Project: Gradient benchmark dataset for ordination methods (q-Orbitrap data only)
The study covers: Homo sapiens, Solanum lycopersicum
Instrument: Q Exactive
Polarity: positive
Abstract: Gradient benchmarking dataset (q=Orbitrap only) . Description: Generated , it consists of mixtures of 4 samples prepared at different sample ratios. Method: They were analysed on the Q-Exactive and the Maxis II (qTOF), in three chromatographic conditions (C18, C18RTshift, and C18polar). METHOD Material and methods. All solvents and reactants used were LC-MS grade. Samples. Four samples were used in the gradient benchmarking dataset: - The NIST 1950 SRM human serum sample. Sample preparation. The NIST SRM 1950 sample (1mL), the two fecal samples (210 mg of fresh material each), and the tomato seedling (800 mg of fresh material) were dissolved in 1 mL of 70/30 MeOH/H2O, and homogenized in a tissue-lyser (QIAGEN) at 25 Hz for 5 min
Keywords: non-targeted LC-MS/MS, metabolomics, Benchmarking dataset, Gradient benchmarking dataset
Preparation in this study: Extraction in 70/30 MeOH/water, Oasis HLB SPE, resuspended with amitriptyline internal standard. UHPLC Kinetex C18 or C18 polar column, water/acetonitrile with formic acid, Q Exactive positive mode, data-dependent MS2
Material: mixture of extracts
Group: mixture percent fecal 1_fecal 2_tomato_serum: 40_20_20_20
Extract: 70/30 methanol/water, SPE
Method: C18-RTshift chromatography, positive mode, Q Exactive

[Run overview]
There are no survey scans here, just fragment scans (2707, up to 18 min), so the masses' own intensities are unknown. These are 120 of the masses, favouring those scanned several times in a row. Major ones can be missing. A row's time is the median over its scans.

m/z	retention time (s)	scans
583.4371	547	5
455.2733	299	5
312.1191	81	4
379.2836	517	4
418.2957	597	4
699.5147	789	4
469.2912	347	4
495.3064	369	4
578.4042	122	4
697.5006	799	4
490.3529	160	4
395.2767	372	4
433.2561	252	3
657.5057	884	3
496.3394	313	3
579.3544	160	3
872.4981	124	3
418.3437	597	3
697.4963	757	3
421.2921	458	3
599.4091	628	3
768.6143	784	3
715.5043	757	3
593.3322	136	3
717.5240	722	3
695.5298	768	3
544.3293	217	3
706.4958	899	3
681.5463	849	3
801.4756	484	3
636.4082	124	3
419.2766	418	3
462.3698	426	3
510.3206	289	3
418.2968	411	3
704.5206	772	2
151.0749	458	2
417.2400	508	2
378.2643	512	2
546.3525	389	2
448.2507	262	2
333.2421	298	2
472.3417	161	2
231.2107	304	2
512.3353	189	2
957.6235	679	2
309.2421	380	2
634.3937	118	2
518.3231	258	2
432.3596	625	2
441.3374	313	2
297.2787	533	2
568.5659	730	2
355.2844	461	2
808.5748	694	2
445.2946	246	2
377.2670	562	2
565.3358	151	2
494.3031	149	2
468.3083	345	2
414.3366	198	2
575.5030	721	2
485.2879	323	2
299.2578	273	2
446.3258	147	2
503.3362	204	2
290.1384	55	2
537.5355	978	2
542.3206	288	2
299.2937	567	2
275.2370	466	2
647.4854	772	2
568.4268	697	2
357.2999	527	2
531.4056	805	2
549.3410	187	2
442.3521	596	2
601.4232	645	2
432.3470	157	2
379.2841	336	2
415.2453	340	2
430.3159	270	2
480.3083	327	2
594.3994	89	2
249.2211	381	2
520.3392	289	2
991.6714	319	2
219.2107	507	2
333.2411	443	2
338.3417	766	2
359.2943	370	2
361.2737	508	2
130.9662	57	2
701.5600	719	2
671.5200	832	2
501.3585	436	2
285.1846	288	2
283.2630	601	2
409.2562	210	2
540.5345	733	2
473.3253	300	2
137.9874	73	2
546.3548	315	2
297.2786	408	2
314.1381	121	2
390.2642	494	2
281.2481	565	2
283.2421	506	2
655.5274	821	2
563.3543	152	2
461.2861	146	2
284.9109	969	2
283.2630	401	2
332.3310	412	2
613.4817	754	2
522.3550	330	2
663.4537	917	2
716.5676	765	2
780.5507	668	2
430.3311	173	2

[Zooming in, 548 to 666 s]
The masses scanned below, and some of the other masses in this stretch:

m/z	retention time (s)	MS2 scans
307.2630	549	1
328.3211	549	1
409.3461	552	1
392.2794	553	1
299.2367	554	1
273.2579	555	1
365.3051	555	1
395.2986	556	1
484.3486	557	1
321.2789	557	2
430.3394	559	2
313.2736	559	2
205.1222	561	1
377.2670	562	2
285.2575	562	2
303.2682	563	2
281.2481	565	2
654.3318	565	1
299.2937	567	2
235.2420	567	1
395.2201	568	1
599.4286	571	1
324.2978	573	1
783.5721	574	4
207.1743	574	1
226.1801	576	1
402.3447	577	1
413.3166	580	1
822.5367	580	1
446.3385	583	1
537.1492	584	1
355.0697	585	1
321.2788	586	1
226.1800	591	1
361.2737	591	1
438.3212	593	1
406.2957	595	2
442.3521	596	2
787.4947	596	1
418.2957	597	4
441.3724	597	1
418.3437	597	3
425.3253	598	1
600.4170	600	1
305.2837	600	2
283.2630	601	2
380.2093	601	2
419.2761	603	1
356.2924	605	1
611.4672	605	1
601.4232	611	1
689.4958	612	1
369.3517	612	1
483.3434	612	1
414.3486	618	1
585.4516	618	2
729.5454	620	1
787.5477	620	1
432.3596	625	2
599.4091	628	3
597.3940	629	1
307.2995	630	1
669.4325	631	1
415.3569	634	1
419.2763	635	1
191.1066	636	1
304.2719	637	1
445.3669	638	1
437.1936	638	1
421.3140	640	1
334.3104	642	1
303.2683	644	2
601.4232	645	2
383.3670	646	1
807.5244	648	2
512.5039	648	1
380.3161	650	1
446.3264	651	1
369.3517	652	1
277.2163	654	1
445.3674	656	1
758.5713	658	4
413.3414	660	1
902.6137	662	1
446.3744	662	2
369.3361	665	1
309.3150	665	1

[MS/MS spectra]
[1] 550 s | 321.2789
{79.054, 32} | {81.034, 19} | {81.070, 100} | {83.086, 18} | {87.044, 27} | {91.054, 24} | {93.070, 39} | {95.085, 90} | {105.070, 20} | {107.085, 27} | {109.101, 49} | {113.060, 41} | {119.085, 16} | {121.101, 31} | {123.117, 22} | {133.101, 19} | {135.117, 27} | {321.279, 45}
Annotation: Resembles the [M+H]+ spectrum of FA 20:2 (m/z 309.2788); the precursor differs by +C. 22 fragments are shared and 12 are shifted. Ion C21H37O2+, neutral C21H36O2. The scaffold is a hypothesis.
Peak assignments:
- 79.054: C6H7+
- 81.070: C6H9+
- 83.086: C6H11+
- 91.054: C7H7+
- 93.070: C7H9+
- 95.085: C7H11+
- 105.070: C8H9+
- 107.085: C8H11+
- 109.101: C8H13+
- 119.085: C9H11+
- 321.279: C21H37O2+ (precursor)

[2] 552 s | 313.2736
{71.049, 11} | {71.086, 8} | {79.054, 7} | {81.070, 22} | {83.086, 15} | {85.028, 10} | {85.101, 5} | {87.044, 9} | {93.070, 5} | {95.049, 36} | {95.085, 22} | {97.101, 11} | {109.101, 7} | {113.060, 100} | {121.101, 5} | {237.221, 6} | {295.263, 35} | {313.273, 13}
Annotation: Composition C19H37O3+; not identified further.
Peak assignments:
- 71.049: C4H7O+
- 71.086: C5H11+
- 79.054: C6H7+
- 81.070: C6H9+
- 83.086: C6H11+
- 85.028: C4H5O2+
- 85.101: C6H13+
- 87.044: C4H7O2+
- 93.070: C7H9+
- 95.049: C6H7O+
- 95.085: C7H11+
- 97.101: C7H13+
- 109.101: C8H13+
- 113.060: C6H9O2+
- 237.221: C16H29O+ loss of C3H8O2
- 295.263: C19H35O2+ loss of H2O
- 313.273: C19H37O3+ (precursor)

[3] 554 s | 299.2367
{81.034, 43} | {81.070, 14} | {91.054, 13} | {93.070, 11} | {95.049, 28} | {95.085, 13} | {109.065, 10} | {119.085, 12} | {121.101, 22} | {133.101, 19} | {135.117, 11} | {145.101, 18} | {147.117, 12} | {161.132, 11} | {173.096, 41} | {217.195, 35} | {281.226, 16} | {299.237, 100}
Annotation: Composition C21H31O+; not identified further.
Peak assignments:
- 81.034: C5H5O+
- 81.070: C6H9+
- 91.054: C7H7+
- 93.070: C7H9+
- 95.049: C6H7O+
- 95.085: C7H11+
- 109.065: C7H9O+
- 119.085: C9H11+
- 145.101: C11H13+
- 147.117: C11H15+
- 161.132: C12H17+
- 173.096: C12H13O+
- 217.195: C16H25+ loss of C5H6O
- 281.226: C21H29+ loss of H2O
- 299.237: C21H31O+ (precursor)

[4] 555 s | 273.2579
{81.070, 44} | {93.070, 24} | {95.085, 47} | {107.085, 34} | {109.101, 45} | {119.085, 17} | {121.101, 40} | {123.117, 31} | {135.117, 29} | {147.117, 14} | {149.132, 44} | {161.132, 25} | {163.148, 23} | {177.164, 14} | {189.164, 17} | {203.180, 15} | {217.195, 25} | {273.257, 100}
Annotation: Composition C20H33+; not identified further.
Peak assignments:
- 81.070: C6H9+
- 93.070: C7H9+
- 95.085: C7H11+
- 107.085: C8H11+
- 109.101: C8H13+
- 119.085: C9H11+
- 147.117: C11H15+
- 149.132: C11H17+
- 161.132: C12H17+
- 163.148: C12H19+
- 177.164: C13H21+ loss of C7H12
- 189.164: C14H21+ loss of C6H12
- 203.180: C15H23+ loss of C5H10
- 217.195: C16H25+ loss of C4H8
- 273.257: C20H33+ (precursor)

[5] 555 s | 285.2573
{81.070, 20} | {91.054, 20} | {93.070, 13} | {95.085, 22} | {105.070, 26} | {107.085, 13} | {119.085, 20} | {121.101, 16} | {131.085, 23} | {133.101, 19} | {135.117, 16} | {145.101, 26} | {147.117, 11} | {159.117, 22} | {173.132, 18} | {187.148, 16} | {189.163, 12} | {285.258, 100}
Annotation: Composition C21H33+; not identified further.
Peak assignments:
- 81.070: C6H9+
- 91.054: C7H7+
- 93.070: C7H9+
- 95.085: C7H11+
- 105.070: C8H9+
- 107.085: C8H11+
- 119.085: C9H11+
- 131.085: C10H11+
- 145.101: C11H13+
- 147.117: C11H15+
- 159.117: C12H15+
- 173.132: C13H17+
- 187.148: C14H19+ loss of C7H14
- 189.163: C14H21+ loss of C7H12
- 285.258: C21H33+ (precursor)

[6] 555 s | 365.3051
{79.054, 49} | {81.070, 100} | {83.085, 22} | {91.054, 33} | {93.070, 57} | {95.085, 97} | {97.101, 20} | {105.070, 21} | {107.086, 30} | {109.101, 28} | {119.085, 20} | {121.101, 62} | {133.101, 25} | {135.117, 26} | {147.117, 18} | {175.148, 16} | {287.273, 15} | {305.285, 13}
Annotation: Composition C23H41O3+; not identified further.
Peak assignments:
- 79.054: C6H7+
- 81.070: C6H9+
- 83.085: C6H11+
- 91.054: C7H7+
- 93.070: C7H9+
- 95.085: C7H11+
- 97.101: C7H13+
- 105.070: C8H9+
- 107.086: C8H11+
- 109.101: C8H13+
- 119.085: C9H11+
- 147.117: C11H15+
- 175.148: C13H19+
- 287.273: C21H35+ loss of C2H6O3

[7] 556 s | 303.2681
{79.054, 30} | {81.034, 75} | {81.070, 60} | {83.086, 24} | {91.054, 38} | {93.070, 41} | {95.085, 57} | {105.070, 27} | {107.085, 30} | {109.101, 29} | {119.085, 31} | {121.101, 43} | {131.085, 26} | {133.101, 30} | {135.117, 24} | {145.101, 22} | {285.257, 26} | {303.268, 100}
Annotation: Composition C21H35O+; not identified further.
Possible structures for C21H34O [M+H]+ (probability):
- 2-[(8Z,11Z)-heptadeca-8,11-dienyl]furan, CCCCCC=CCC=CCCCCCCCc1ccco1, p=11%
- none of these, p=89%
Peak assignments:
- 79.054: C6H7+
- 81.034: C5H5O+
- 81.070: C6H9+
- 83.086: C6H11+
- 91.054: C7H7+
- 93.070: C7H9+
- 95.085: C7H11+
- 105.070: C8H9+
- 107.085: C8H11+
- 109.101: C8H13+
- 119.085: C9H11+
- 131.085: C10H11+
- 145.101: C11H13+
- 285.257: C21H33+ loss of H2O
- 303.268: C21H35O+ (precursor)

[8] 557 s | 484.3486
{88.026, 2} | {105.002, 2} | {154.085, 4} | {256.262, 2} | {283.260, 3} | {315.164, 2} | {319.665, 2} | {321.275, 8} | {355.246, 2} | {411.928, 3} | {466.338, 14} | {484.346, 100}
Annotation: Neutral losses: H2O to 466.338.

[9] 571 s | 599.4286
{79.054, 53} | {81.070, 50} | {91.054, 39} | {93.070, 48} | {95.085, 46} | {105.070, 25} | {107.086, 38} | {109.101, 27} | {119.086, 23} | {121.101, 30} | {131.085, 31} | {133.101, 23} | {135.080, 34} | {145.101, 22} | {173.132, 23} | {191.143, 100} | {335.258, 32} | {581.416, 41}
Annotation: Candidate ion formulas, none certain: C37H59O6+, score 0.55; C35H60NaO6+, score 0.38. Under C37H59O6+: assigned product ions: 335.258 C21H35O3+, 191.143 C13H19O+, 173.132 C13H17+, 145.101 C11H13+, 135.080 C9H11O+, 131.085 C10H11+, 119.086 C9H11+, 109.101 C8H13+, 107.086 C8H11+, 105.070 C8H9+, 95.085 C7H11+, 93.070 C7H9+, 91.054 C7H7+, 81.070 C6H9+, 79.054 C6H7+.

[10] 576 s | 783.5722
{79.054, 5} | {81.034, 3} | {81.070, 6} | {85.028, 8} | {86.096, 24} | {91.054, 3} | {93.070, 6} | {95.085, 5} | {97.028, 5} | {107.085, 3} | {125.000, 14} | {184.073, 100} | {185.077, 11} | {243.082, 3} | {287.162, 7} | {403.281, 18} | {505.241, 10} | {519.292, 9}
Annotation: Low-mass fragments fit 97.028 C5H5O2+, 93.070 C7H9+, 86.096 C5H12N+, 85.028 C4H5O2+, 81.070 C6H9+.

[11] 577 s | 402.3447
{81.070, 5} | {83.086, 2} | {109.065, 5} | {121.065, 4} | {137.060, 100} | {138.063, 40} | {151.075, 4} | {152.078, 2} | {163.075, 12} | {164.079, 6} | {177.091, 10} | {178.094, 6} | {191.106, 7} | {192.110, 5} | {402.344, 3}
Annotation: Composition C27H45O2+; not identified further. The selected precursor is its M+1 isotope peak.

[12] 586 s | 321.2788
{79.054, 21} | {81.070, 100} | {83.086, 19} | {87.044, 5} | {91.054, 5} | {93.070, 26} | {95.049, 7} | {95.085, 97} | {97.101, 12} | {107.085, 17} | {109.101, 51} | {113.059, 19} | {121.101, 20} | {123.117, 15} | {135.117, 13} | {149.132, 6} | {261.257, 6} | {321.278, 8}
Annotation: A weak lead: FA 20:2;O methyl ester, C21H38O3, [M+H-H2O]+.
Peak assignments:
- 79.054: C6H7+
- 81.070: C6H9+
- 83.086: C6H11+
- 87.044: C4H7O2+
- 91.054: C7H7+
- 93.070: C7H9+
- 95.049: C6H7O+
- 95.085: C7H11+
- 97.101: C7H13+
- 107.085: C8H11+
- 109.101: C8H13+
- 113.059: C6H9O2+
- 149.132: C11H17+
- 261.257: C19H33+ loss of C2H4O2
- 321.278: C21H37O2+ (precursor)

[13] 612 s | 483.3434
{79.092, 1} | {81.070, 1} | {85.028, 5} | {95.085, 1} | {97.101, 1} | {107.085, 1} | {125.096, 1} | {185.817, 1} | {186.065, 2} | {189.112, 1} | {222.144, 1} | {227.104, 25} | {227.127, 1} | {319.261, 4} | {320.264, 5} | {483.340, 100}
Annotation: Low-mass fragments fit 125.096 C8H13O+, 85.028 C4H5O2+. Candidate ion formulas, none certain: C29H48NaO4+, score 0.20.

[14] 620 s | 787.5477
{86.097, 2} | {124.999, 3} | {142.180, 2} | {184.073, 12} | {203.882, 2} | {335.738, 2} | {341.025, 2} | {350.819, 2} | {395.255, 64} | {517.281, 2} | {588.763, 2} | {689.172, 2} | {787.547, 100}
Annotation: Ion formula probably C48H76NaO7+. Another ion of the same compound would help confirm this.
Peak assignments:
- 395.255: C24H36NaO3+
- 787.547: C48H76NaO7+ (precursor)

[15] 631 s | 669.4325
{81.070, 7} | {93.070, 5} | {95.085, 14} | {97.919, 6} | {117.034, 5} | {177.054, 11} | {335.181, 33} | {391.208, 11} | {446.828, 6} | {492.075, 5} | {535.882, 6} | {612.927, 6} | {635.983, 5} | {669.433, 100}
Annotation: Likely formula C38H62O8 ([M+Na]+, ion C38H62NaO8+). Another ion of the same compound would help confirm this.
Peak assignments:
- 81.070: C6H9+
- 93.070: C7H9+
- 95.085: C7H11+
- 117.034: C8H5O+
- 177.054: C10H9O3+
- 335.181: C17H28NaO5+
- 391.208: C20H32NaO6+
- 669.433: C38H62NaO8+ (precursor)

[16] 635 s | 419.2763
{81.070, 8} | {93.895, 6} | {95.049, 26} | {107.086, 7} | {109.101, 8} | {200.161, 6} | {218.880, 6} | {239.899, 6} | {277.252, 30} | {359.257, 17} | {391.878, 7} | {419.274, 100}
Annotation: Ion formula probably C23H40NaO5+. Another ion of the same compound would help confirm this.
Peak assignments:
- 81.070: C6H9+
- 95.049: C6H7O+
- 107.086: C8H11+
- 109.101: C8H13+
- 277.252: C19H33O+
- 359.257: C23H35O3+
- 419.274: C23H40NaO5+ (precursor)

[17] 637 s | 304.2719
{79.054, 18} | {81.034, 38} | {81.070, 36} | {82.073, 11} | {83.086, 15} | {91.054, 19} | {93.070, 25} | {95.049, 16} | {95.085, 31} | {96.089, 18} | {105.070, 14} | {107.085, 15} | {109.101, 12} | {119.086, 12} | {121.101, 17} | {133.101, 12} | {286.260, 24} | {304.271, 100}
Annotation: Ion formula probably C21H35O+. The selected precursor is its M+1 isotope peak.

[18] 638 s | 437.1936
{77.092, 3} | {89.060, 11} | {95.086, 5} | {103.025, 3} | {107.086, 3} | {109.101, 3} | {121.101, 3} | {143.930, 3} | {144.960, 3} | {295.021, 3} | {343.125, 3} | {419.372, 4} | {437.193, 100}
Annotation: Ion formula probably C24H30NaO6+.
Peak assignments:
- 95.086: C7H11+
- 107.086: C8H11+
- 109.101: C8H13+
- 295.021: C14H8NaO6+
- 437.193: C24H30NaO6+ (precursor)

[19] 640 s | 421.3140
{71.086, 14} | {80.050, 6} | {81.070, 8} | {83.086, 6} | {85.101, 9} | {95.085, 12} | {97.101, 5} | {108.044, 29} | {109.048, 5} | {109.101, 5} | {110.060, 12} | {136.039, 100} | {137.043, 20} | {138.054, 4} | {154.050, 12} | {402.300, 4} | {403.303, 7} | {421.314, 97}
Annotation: Likely 2-hydroxy-5-(octadecanoylamino)benzoic acid, CCCCCCCCCCCCCCCCCC(=O)Nc1ccc(O)c(C(=O)O)c1 or a close isomer (C25H41NO4, [M+H]+). The selected precursor is its M+1 isotope peak.

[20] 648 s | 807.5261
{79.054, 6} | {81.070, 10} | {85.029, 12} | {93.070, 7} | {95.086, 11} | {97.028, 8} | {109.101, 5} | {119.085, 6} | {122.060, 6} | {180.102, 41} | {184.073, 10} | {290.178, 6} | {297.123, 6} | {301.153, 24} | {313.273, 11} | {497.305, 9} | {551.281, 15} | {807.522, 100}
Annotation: Low-mass fragments fit 122.060 C7H8NO+, 119.085 C9H11+, 109.101 C8H13+, 97.028 C5H5O2+, 95.086 C7H11+, 93.070 C7H9+, 85.029 C4H5O2+, 81.070 C6H9+, 79.054 C6H7+.

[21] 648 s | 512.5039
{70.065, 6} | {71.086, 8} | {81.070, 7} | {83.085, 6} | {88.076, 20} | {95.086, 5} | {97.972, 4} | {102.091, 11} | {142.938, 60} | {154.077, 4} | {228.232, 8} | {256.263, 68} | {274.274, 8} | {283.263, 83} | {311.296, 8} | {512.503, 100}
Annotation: Composition C32H66NO3+; not identified further.
Peak assignments:
- 70.065: C4H8N+
- 71.086: C5H11+
- 81.070: C6H9+
- 83.085: C6H11+
- 88.076: C4H10NO+
- 95.086: C7H11+
- 102.091: C5H12NO+
- 228.232: C14H30NO+
- 256.263: C16H34NO+
- 274.274: C16H36NO2+
- 283.263: C18H35O2+
- 512.503: C32H66NO3+ (precursor)

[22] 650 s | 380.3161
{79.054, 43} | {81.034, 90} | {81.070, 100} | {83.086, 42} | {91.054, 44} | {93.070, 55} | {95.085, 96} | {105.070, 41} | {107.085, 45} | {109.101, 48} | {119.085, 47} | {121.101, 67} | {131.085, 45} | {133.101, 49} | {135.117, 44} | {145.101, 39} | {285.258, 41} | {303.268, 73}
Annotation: Composition C23H42NO3+; not identified further.
Peak assignments:
- 79.054: C6H7+
- 81.034: C5H5O+
- 81.070: C6H9+
- 83.086: C6H11+
- 91.054: C7H7+
- 93.070: C7H9+
- 95.085: C7H11+
- 105.070: C8H9+
- 107.085: C8H11+
- 109.101: C8H13+
- 119.085: C9H11+
- 131.085: C10H11+
- 145.101: C11H13+
- 285.258: C21H33+
- 303.268: C21H35O+ loss of C2H7NO2

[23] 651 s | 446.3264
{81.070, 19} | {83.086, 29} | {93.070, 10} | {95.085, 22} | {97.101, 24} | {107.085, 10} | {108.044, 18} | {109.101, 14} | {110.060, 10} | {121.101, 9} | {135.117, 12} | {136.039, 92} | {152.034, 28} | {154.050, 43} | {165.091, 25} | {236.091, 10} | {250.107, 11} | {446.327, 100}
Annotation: Composition C27H44NO4+; not identified further. Likely class: Benzene and substituted derivatives.
Peak assignments:
- 81.070: C6H9+
- 83.086: C6H11+
- 93.070: C7H9+
- 95.085: C7H11+
- 97.101: C7H13+
- 107.085: C8H11+
- 108.044: C6H6NO+
- 109.101: C8H13+
- 110.060: C6H8NO+
- 136.039: C7H6NO2+
- 152.034: C7H6NO3+
- 154.050: C7H8NO3+
- 165.091: C10H13O2+
- 236.091: C12H14NO4+
- 250.107: C13H16NO4+
- 446.327: C27H44NO4+ (precursor)

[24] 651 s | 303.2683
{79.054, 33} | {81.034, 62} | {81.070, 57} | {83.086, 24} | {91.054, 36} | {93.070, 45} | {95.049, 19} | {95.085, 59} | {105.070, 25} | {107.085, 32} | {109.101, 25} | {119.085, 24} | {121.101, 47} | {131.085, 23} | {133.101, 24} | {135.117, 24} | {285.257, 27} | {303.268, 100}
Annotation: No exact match. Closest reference: FA 18:3 ([M+H-H2O]+ 261.2213), shifted by +42.0470 (+C3H6). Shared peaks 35, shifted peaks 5. That gives C21H35O+. Likely change: C3H6 more (longer chain). The scaffold is a hypothesis.
Peak assignments:
- 79.054: C6H7+
- 81.070: C6H9+
- 83.086: C6H11+
- 91.054: C7H7+
- 93.070: C7H9+
- 95.085: C7H11+
- 105.070: C8H9+
- 107.085: C8H11+
- 109.101: C8H13+
- 119.085: C9H11+
- 131.085: C10H11+
- 285.257: C21H33+ loss of H2O
- 303.268: C21H35O+ (precursor)

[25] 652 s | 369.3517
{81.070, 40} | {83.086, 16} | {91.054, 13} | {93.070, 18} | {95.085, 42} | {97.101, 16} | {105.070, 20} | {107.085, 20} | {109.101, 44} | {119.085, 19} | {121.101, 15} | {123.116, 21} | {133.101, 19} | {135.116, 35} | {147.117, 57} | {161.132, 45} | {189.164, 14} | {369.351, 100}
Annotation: Composition C27H45+; not identified further. Likely class: Steroids and steroid derivatives.
Peak assignments:
- 81.070: C6H9+
- 83.086: C6H11+
- 91.054: C7H7+
- 93.070: C7H9+
- 95.085: C7H11+
- 97.101: C7H13+
- 105.070: C8H9+
- 107.085: C8H11+
- 109.101: C8H13+
- 119.085: C9H11+
- 147.117: C11H15+
- 161.132: C12H17+
- 189.164: C14H21+
- 369.351: C27H45+ (precursor)

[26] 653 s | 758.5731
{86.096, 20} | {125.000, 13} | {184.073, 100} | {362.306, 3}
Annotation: Lipid PC 34:2 (C42H80NO8P, [M+H]+); chains and positions are not fixed.
Peak assignments:
- 86.096: C5H12N+
- 125.000: C2H6O4P+
- 184.073: C5H15NO4P+

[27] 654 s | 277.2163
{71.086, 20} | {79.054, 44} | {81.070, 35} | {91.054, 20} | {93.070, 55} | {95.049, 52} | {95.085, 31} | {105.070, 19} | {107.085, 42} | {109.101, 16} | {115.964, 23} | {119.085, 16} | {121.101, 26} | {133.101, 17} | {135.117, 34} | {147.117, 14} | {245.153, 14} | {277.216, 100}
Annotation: Composition C18H29O2+; not identified further.
Peak assignments:
- 71.086: C5H11+
- 79.054: C6H7+
- 81.070: C6H9+
- 91.054: C7H7+
- 93.070: C7H9+
- 95.049: C6H7O+
- 95.085: C7H11+
- 105.070: C8H9+
- 107.085: C8H11+
- 109.101: C8H13+
- 119.085: C9H11+
- 147.117: C11H15+
- 277.216: C18H29O2+ (precursor)

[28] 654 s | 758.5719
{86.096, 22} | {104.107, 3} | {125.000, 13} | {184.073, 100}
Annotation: PC 34:2, C42H80NO8P, [M+H]+; phosphatidylcholine by its class-specific fragments.
Peak assignments:
- 86.096: C5H12N+
- 125.000: C2H6O4P+
- 184.073: C5H15NO4P+

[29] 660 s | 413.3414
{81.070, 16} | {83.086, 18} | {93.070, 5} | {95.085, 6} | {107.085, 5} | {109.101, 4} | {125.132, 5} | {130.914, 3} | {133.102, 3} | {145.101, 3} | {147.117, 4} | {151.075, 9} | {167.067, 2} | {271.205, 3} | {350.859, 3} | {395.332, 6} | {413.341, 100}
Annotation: Composition C28H45O2+; not identified further.
Peak assignments:
- 81.070: C6H9+
- 83.086: C6H11+
- 93.070: C7H9+
- 95.085: C7H11+
- 107.085: C8H11+
- 109.101: C8H13+
- 125.132: C9H17+
- 145.101: C11H13+
- 147.117: C11H15+
- 151.075: C9H11O2+
- 271.205: C19H27O+
- 395.332: C28H43O+ loss of H2O
- 413.341: C28H45O2+ (precursor)

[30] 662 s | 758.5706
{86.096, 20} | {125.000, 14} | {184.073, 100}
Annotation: phosphatidylcholine; PC 34:2; C42H80NO8P; [M+H]+. Only the total of carbons and double bonds is known.
Peak assignments:
- 86.096: C5H12N+
- 125.000: C2H6O4P+
- 184.073: C5H15NO4P+

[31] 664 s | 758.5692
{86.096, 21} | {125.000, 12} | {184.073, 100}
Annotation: phosphatidylcholine; PC 34:2; C42H80NO8P; [M+H]+. Sum composition; the individual chains are not resolved.
Peak assignments:
- 86.096: C5H12N+
- 125.000: C2H6O4P+
- 184.073: C5H15NO4P+

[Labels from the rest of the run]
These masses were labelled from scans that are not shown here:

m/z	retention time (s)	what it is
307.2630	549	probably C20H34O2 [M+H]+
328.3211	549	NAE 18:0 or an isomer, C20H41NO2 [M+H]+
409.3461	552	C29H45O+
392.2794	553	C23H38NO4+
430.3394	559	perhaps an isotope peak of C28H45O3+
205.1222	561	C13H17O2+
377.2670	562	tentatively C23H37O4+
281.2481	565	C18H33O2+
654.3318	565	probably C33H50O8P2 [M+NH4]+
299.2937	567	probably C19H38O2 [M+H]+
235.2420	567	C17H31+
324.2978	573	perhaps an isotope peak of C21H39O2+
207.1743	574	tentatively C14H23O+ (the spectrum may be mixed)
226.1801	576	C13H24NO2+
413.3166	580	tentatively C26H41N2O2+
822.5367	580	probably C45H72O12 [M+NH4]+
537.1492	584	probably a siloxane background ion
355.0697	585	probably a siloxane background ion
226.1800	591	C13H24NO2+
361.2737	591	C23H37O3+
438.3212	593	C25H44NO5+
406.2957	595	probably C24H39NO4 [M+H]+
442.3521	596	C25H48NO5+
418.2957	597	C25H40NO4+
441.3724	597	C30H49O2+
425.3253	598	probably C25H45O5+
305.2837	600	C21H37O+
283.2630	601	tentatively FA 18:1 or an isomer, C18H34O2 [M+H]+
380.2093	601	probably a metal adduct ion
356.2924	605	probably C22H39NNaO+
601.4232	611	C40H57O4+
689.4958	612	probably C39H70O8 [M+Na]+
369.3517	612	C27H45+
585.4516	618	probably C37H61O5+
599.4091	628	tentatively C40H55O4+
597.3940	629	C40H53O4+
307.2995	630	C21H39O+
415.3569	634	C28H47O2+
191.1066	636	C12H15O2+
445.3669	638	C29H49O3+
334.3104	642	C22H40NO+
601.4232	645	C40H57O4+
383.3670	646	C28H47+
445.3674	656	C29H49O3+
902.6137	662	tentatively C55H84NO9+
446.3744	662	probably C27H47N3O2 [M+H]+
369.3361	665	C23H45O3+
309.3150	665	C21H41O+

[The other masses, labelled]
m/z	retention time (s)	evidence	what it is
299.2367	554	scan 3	C21H31O+
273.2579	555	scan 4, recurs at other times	C20H33+ (perhaps background, or a peak's tail)
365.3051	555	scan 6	C23H41O3+
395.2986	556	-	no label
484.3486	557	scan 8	no label
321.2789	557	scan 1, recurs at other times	probably C21H36O2 [M+H]+ (perhaps background, or a peak's tail)
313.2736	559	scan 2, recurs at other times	C19H37O3+ (perhaps background, or a peak's tail)
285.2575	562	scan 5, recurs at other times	C21H33+ (perhaps background, or a peak's tail)
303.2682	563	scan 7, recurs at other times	C21H35O+ (perhaps background, or a peak's tail)
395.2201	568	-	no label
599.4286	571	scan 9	no label
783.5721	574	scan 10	no label
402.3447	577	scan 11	perhaps an isotope peak of C27H45O2+
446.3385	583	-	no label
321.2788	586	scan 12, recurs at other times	tentatively FA 20:2;O methyl ester, C21H38O3 [M+H-H2O]+ (perhaps background, or a peak's tail)
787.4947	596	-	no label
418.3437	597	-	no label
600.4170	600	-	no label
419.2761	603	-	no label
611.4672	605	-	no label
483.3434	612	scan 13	no label
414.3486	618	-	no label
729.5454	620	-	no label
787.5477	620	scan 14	tentatively C48H76NaO7+
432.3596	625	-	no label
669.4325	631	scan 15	probably C38H62O8 [M+Na]+
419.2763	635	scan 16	tentatively C23H40NaO5+
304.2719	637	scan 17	perhaps an isotope peak of C21H35O+
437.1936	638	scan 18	tentatively C24H30NaO6+
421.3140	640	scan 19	perhaps an isotope peak of C25H42NO4+
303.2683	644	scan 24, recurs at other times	C21H35O+ (perhaps background, or a peak's tail)
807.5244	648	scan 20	no label
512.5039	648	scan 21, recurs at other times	C32H66NO3+ (perhaps background, or a peak's tail)
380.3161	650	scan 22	C23H42NO3+
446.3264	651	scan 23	C27H44NO4+
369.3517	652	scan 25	C27H45+
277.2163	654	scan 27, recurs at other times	C18H29O2+ (perhaps background, or a peak's tail)
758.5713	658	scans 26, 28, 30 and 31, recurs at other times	PC 34:2, C42H80NO8P [M+H]+ (perhaps background, or a peak's tail)
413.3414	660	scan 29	C28H45O2+